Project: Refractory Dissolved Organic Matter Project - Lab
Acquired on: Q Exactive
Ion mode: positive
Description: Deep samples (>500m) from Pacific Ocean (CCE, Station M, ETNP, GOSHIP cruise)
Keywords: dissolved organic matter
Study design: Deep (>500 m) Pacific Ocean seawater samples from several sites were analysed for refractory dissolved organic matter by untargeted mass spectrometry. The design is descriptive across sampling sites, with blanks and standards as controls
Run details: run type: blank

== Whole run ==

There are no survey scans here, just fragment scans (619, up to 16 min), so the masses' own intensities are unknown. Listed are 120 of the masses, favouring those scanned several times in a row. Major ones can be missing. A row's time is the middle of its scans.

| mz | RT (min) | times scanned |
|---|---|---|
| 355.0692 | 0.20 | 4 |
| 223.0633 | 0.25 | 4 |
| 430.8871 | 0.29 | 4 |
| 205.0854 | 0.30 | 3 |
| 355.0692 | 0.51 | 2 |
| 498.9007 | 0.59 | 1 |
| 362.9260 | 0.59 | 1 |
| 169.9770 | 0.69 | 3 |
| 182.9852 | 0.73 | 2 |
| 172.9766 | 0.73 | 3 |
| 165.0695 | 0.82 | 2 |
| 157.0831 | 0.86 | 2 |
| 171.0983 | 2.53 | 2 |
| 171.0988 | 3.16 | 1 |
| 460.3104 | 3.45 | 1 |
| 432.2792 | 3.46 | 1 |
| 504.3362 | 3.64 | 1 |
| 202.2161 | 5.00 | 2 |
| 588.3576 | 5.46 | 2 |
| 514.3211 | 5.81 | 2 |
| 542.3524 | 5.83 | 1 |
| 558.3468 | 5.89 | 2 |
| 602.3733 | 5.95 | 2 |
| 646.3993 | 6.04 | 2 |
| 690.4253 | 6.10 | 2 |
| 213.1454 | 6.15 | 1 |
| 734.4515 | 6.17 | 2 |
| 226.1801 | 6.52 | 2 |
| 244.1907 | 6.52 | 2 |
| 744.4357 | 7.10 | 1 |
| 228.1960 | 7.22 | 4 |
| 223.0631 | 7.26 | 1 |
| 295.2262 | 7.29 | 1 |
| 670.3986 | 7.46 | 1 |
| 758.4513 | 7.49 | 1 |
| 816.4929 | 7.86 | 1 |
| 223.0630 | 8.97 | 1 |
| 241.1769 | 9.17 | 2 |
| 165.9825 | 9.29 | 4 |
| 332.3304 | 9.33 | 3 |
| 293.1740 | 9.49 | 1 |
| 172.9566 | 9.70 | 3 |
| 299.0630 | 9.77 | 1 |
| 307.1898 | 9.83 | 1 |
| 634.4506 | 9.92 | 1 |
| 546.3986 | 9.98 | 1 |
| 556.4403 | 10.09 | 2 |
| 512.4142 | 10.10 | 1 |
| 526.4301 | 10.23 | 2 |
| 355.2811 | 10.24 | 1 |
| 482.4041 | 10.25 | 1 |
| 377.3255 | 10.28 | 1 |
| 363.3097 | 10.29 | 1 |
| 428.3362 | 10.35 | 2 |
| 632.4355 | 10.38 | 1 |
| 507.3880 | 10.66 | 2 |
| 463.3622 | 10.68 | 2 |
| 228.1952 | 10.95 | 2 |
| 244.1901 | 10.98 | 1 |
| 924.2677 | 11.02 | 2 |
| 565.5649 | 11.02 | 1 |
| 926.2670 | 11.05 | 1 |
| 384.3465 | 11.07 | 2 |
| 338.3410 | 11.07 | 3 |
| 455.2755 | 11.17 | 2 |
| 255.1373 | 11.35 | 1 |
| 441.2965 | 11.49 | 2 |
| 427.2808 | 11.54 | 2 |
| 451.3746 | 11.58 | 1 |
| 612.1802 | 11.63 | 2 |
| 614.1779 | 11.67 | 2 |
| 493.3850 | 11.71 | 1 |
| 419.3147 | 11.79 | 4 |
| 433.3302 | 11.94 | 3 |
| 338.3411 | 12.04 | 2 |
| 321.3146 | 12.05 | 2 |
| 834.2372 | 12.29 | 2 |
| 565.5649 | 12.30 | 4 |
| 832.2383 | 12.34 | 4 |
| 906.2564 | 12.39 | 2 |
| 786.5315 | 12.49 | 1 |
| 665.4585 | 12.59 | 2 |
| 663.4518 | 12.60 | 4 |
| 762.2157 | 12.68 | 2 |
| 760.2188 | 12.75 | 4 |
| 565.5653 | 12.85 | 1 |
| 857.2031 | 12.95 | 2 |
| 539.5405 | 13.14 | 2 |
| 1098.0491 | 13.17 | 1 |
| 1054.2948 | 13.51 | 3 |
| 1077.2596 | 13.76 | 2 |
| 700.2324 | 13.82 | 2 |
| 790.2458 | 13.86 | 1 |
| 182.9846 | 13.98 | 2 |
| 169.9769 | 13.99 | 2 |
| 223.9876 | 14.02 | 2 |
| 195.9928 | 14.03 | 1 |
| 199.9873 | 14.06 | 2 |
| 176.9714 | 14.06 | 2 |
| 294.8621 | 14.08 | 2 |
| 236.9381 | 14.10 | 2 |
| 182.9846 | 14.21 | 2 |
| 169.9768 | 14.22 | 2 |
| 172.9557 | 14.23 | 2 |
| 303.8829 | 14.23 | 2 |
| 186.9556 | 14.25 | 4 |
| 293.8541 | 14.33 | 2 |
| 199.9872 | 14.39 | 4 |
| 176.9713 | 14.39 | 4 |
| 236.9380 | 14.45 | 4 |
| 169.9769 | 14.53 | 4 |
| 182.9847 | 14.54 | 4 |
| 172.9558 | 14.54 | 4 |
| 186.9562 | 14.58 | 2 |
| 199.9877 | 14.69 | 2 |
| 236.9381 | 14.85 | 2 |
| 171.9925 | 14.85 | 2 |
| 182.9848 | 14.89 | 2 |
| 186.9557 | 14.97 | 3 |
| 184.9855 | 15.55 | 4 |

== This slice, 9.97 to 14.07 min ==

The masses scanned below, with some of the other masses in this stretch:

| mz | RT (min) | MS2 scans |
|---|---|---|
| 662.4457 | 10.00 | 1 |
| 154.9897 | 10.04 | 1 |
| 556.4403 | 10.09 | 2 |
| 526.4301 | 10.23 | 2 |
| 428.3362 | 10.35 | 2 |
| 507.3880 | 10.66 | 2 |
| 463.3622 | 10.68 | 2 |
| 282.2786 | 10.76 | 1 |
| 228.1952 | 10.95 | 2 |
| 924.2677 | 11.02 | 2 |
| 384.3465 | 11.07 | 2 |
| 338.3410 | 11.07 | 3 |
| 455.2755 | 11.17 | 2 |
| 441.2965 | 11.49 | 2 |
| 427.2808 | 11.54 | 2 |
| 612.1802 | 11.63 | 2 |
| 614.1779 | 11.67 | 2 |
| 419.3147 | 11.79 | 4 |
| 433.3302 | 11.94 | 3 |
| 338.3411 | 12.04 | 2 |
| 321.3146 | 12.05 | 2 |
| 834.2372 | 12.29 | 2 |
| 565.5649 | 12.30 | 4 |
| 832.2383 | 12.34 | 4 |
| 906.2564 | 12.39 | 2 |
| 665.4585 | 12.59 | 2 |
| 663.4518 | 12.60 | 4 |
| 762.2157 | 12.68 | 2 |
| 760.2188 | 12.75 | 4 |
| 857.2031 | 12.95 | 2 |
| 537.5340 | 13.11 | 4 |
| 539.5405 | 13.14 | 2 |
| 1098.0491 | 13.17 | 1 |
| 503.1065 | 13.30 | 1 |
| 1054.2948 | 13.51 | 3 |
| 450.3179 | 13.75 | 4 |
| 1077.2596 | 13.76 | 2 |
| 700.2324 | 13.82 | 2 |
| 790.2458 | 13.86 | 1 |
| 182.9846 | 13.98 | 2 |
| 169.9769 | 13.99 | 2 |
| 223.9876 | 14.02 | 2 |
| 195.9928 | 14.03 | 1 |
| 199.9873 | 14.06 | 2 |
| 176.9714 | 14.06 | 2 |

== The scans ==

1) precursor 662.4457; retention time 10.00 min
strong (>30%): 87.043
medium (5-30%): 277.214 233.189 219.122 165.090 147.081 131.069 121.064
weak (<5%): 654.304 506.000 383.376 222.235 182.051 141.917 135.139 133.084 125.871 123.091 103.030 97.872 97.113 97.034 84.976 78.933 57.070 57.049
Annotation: Likely formula C34H60O11 ([M+NH4]+, ion C34H64NO11+). Estimated probability 0.96.
Chance of each structure for C34H60O11 [M+NH4]+:
CCCCCCCCc1ccc(OCCOCCOCCOCCOCCOCCOCCOCCOCCOC(C)=O)cc1, p=48%
CC(=O)OCCOCCOCCOCCOCCOCCOCCOCCOCCOc1ccc(C(C)(C)CC(C)(C)C)cc1 (in silico), p=5%
not listed, p=47%
Peak assignments:
m/z 277.214 C18H29O2+
m/z 233.189 C16H25O+
m/z 219.122 C10H19O5+
m/z 165.090 C10H13O2+
m/z 147.081 C10H11O+
m/z 131.069 C6H11O3+
m/z 121.064 C8H9O+
m/z 87.043 C4H7O2+
m/z 57.070 C4H9+

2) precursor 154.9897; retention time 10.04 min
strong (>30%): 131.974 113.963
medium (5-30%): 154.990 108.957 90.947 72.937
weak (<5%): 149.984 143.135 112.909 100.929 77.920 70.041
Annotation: Likely inorganic or metal-containing ion. Estimated probability 0.80.

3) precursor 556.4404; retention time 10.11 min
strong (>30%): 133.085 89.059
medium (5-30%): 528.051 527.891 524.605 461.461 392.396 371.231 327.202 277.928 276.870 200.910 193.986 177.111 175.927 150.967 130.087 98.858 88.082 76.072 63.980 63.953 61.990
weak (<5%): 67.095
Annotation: [M+NH4]+ of C28H58O9; a weak lead is Octaethylene glycol monododecyl ether, CCCCCCCCCCCCOCCOCCOCCOCCOCCOCCOCCOCCO or something close to it. Estimated probability 0.66. Likely class: Organooxygen compounds. A better scan would help confirm this.
Peak assignments:
m/z 177.111 C8H17O4+
m/z 133.085 C6H13O3+
m/z 89.059 C4H9O2+

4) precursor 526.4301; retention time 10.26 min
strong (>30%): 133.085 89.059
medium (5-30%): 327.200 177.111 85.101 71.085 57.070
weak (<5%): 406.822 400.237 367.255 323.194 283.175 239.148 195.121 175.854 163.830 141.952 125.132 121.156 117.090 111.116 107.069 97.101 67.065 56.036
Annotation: [M+NH4]+ of C27H56O8; a weak lead is CCCCCCCCCCCCCOCCOCCOCCOCCOCCOCCOCCO or something close to it. Estimated probability 0.69.
Peak assignments:
m/z 327.200 C14H31O8+
m/z 283.175 C12H27O7+
m/z 239.148 C10H23O6+
m/z 117.090 C6H13O2+
m/z 85.101 C6H13+
m/z 71.085 C5H11+
m/z 57.070 C4H9+

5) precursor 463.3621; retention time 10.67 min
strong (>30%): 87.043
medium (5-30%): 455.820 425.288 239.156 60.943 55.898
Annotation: Tentative composition C25H51O7+. Estimated probability 0.71.
Peak assignments:
m/z 87.043 C4H7O2+

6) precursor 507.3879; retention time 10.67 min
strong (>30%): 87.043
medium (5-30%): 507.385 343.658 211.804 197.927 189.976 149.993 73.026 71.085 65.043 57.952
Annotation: [M+H]+ of C27H54O8; a weak lead is CCCCCCCCCCCCCOCCOCCOCCOCCOCCOCCOC(C)=O or something close to it. A better scan would help confirm this. Estimated probability 0.56.
Peak assignments:
m/z 507.385 precursor
m/z 87.043 C4H7O2+
m/z 71.085 C5H11+

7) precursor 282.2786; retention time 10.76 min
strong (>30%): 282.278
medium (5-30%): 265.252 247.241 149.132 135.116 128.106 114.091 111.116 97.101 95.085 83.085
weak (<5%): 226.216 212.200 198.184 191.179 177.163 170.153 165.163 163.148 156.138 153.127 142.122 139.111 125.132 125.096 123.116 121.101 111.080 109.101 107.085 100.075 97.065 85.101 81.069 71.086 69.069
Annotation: The ion is C18H36NO+. Estimated probability 1.00. Likely class: Fatty Acyls. May be an in-source fragment.
Peak assignments:
m/z 282.278 precursor
m/z 265.252 C18H33O+
m/z 247.241 C18H31+
m/z 226.216 C14H28NO+
m/z 212.200 C13H26NO+
m/z 198.184 C12H24NO+
m/z 170.153 C10H20NO+
m/z 165.163 C12H21+
m/z 156.138 C9H18NO+
m/z 153.127 C10H17O+
m/z 149.132 C11H17+
m/z 142.122 C8H16NO+
m/z 139.111 C9H15O+
m/z 135.116 C10H15+
m/z 128.106 C7H14NO+
m/z 125.132 C9H17+
m/z 125.096 C8H13O+
m/z 123.116 C9H15+
m/z 121.101 C9H13+
m/z 114.091 C6H12NO+
m/z 111.116 C8H15+
m/z 111.080 C7H11O+
m/z 109.101 C8H13+
m/z 107.085 C8H11+
m/z 100.075 C5H10NO+
m/z 97.101 C7H13+
m/z 97.065 C6H9O+
m/z 95.085 C7H11+
m/z 85.101 C6H13+
m/z 83.085 C6H11+
m/z 81.069 C6H9+
m/z 71.086 C5H11+
m/z 69.069 C5H9+

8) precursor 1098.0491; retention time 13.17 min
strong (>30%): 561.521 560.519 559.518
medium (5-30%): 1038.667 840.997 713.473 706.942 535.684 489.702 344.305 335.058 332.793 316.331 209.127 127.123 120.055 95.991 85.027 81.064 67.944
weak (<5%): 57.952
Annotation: Small ions: 127.123 C7H15N2+, 120.055 C6H6N3+.

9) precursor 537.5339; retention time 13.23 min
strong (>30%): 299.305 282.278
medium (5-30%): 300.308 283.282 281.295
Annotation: [M+H]+ of C34H68N2O2; a weak lead is N-[2-(hexadecanoylamino)ethyl]hexadecanamide, CCCCCCCCCCCCCCCC(=O)NCCNC(=O)CCCCCCCCCCCCCCC or something close to it. Estimated probability 0.68. Likely class: Fatty Acyls.
Peak assignments:
m/z 299.305 C18H39N2O+
m/z 282.278 C18H36NO+
m/z 281.295 C18H37N2+

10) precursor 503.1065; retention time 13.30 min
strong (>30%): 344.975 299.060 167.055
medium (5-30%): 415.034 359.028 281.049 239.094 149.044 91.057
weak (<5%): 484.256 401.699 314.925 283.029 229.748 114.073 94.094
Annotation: Likely siloxane background ion. Estimated probability 0.95.

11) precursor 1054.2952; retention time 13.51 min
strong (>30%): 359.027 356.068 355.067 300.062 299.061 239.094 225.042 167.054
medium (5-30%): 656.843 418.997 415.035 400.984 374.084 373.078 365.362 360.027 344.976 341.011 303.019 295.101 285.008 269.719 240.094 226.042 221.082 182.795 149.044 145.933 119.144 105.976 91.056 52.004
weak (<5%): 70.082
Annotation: Likely siloxane background ion. Estimated probability 0.95.

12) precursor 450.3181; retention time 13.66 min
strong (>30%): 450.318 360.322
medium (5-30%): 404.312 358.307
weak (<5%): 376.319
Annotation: Mass differences fit CH2O2 to 404.312. Tentative formulas, best first: C24H45NNaO5+, score 0.15.

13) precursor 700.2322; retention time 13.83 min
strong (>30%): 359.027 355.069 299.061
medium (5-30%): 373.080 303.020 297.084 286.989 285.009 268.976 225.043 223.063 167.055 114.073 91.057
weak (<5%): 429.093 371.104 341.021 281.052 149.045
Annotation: Likely siloxane background ion. Estimated probability 0.95.

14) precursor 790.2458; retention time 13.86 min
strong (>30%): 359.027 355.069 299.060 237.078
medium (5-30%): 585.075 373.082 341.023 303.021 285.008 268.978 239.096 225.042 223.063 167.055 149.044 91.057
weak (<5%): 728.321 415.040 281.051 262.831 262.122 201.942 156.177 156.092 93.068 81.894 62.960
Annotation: Likely siloxane background ion. Estimated probability 0.95.

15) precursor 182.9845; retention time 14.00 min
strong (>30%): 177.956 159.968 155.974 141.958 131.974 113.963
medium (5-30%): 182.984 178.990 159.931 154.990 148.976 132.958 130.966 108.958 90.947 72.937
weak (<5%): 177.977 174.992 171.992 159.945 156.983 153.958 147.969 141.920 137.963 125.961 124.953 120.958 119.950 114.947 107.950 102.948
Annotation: Likely inorganic or metal-containing ion. Estimated probability 0.80.

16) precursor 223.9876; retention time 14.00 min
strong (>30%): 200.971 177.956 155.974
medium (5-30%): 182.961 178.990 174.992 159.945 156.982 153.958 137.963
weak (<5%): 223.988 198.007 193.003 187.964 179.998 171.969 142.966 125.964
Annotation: Likely inorganic or metal-containing ion. Estimated probability 0.80.

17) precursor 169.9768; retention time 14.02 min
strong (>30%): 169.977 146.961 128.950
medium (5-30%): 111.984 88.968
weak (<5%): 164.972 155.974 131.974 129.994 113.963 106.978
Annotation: Likely inorganic or metal-containing ion. Estimated probability 0.80.

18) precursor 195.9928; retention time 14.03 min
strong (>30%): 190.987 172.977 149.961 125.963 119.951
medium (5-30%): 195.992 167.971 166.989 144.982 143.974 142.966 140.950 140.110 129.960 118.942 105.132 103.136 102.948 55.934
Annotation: Likely inorganic or metal-containing ion. Estimated probability 0.80.

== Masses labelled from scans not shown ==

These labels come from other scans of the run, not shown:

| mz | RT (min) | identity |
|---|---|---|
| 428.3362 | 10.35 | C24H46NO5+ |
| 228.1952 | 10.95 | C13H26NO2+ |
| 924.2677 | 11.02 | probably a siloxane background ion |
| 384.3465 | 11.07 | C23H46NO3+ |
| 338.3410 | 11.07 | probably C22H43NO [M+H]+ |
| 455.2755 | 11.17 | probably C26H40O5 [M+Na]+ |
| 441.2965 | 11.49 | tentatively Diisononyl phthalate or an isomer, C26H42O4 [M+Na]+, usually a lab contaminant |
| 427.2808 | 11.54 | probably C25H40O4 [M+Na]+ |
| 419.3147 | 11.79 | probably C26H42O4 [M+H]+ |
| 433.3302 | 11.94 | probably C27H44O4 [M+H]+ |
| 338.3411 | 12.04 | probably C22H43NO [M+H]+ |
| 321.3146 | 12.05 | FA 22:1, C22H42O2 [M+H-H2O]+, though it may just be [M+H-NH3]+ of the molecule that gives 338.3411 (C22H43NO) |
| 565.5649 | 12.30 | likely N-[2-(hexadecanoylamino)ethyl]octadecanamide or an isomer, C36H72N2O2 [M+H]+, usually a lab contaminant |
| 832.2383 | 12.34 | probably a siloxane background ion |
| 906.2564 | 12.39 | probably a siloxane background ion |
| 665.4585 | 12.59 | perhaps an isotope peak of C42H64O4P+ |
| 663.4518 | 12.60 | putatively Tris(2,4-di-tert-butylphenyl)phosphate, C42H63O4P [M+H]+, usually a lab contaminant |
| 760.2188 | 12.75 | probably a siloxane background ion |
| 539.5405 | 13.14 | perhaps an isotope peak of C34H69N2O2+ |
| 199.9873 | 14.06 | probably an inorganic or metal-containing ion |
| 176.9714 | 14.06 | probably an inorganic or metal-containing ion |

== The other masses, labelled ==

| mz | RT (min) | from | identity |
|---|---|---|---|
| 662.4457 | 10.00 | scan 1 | probably C34H60O11 [M+NH4]+ |
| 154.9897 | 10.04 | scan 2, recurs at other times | probably an inorganic or metal-containing ion (perhaps background, or a peak's tail) |
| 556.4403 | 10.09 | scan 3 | tentatively Octaethylene glycol monododecyl ether or an isomer, C28H58O9 [M+NH4]+, usually a lab contaminant |
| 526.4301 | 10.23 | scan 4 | tentatively CCCCCCCCCCCCCOCCOCCOCCOCCOCCOCCOCCO or an isomer, C27H56O8 [M+NH4]+, usually a lab contaminant |
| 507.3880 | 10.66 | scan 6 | tentatively CCCCCCCCCCCCCOCCOCCOCCOCCOCCOCCOC(C)=O or an isomer, C27H54O8 [M+H]+, usually a lab contaminant |
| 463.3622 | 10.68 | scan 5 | tentatively C25H51O7+ |
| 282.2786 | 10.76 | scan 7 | C18H36NO+ |
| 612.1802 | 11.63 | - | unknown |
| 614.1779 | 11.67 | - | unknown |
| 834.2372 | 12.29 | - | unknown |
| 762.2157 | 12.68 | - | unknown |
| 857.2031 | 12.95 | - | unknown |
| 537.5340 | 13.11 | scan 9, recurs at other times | tentatively N-[2-(hexadecanoylamino)ethyl]hexadecanamide or an isomer, C34H68N2O2 [M+H]+, usually a lab contaminant (perhaps background, or a peak's tail) |
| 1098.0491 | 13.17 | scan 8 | unknown |
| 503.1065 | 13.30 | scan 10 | probably a siloxane background ion |
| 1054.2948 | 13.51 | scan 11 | probably a siloxane background ion |
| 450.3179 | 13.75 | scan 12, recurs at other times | unknown (perhaps background, or a peak's tail) |
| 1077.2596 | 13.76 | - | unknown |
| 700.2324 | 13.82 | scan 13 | probably a siloxane background ion |
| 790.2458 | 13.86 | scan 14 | probably a siloxane background ion |
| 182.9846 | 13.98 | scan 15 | probably an inorganic or metal-containing ion |
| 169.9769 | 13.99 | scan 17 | probably an inorganic or metal-containing ion |
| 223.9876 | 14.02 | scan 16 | probably an inorganic or metal-containing ion |
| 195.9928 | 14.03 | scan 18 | probably an inorganic or metal-containing ion |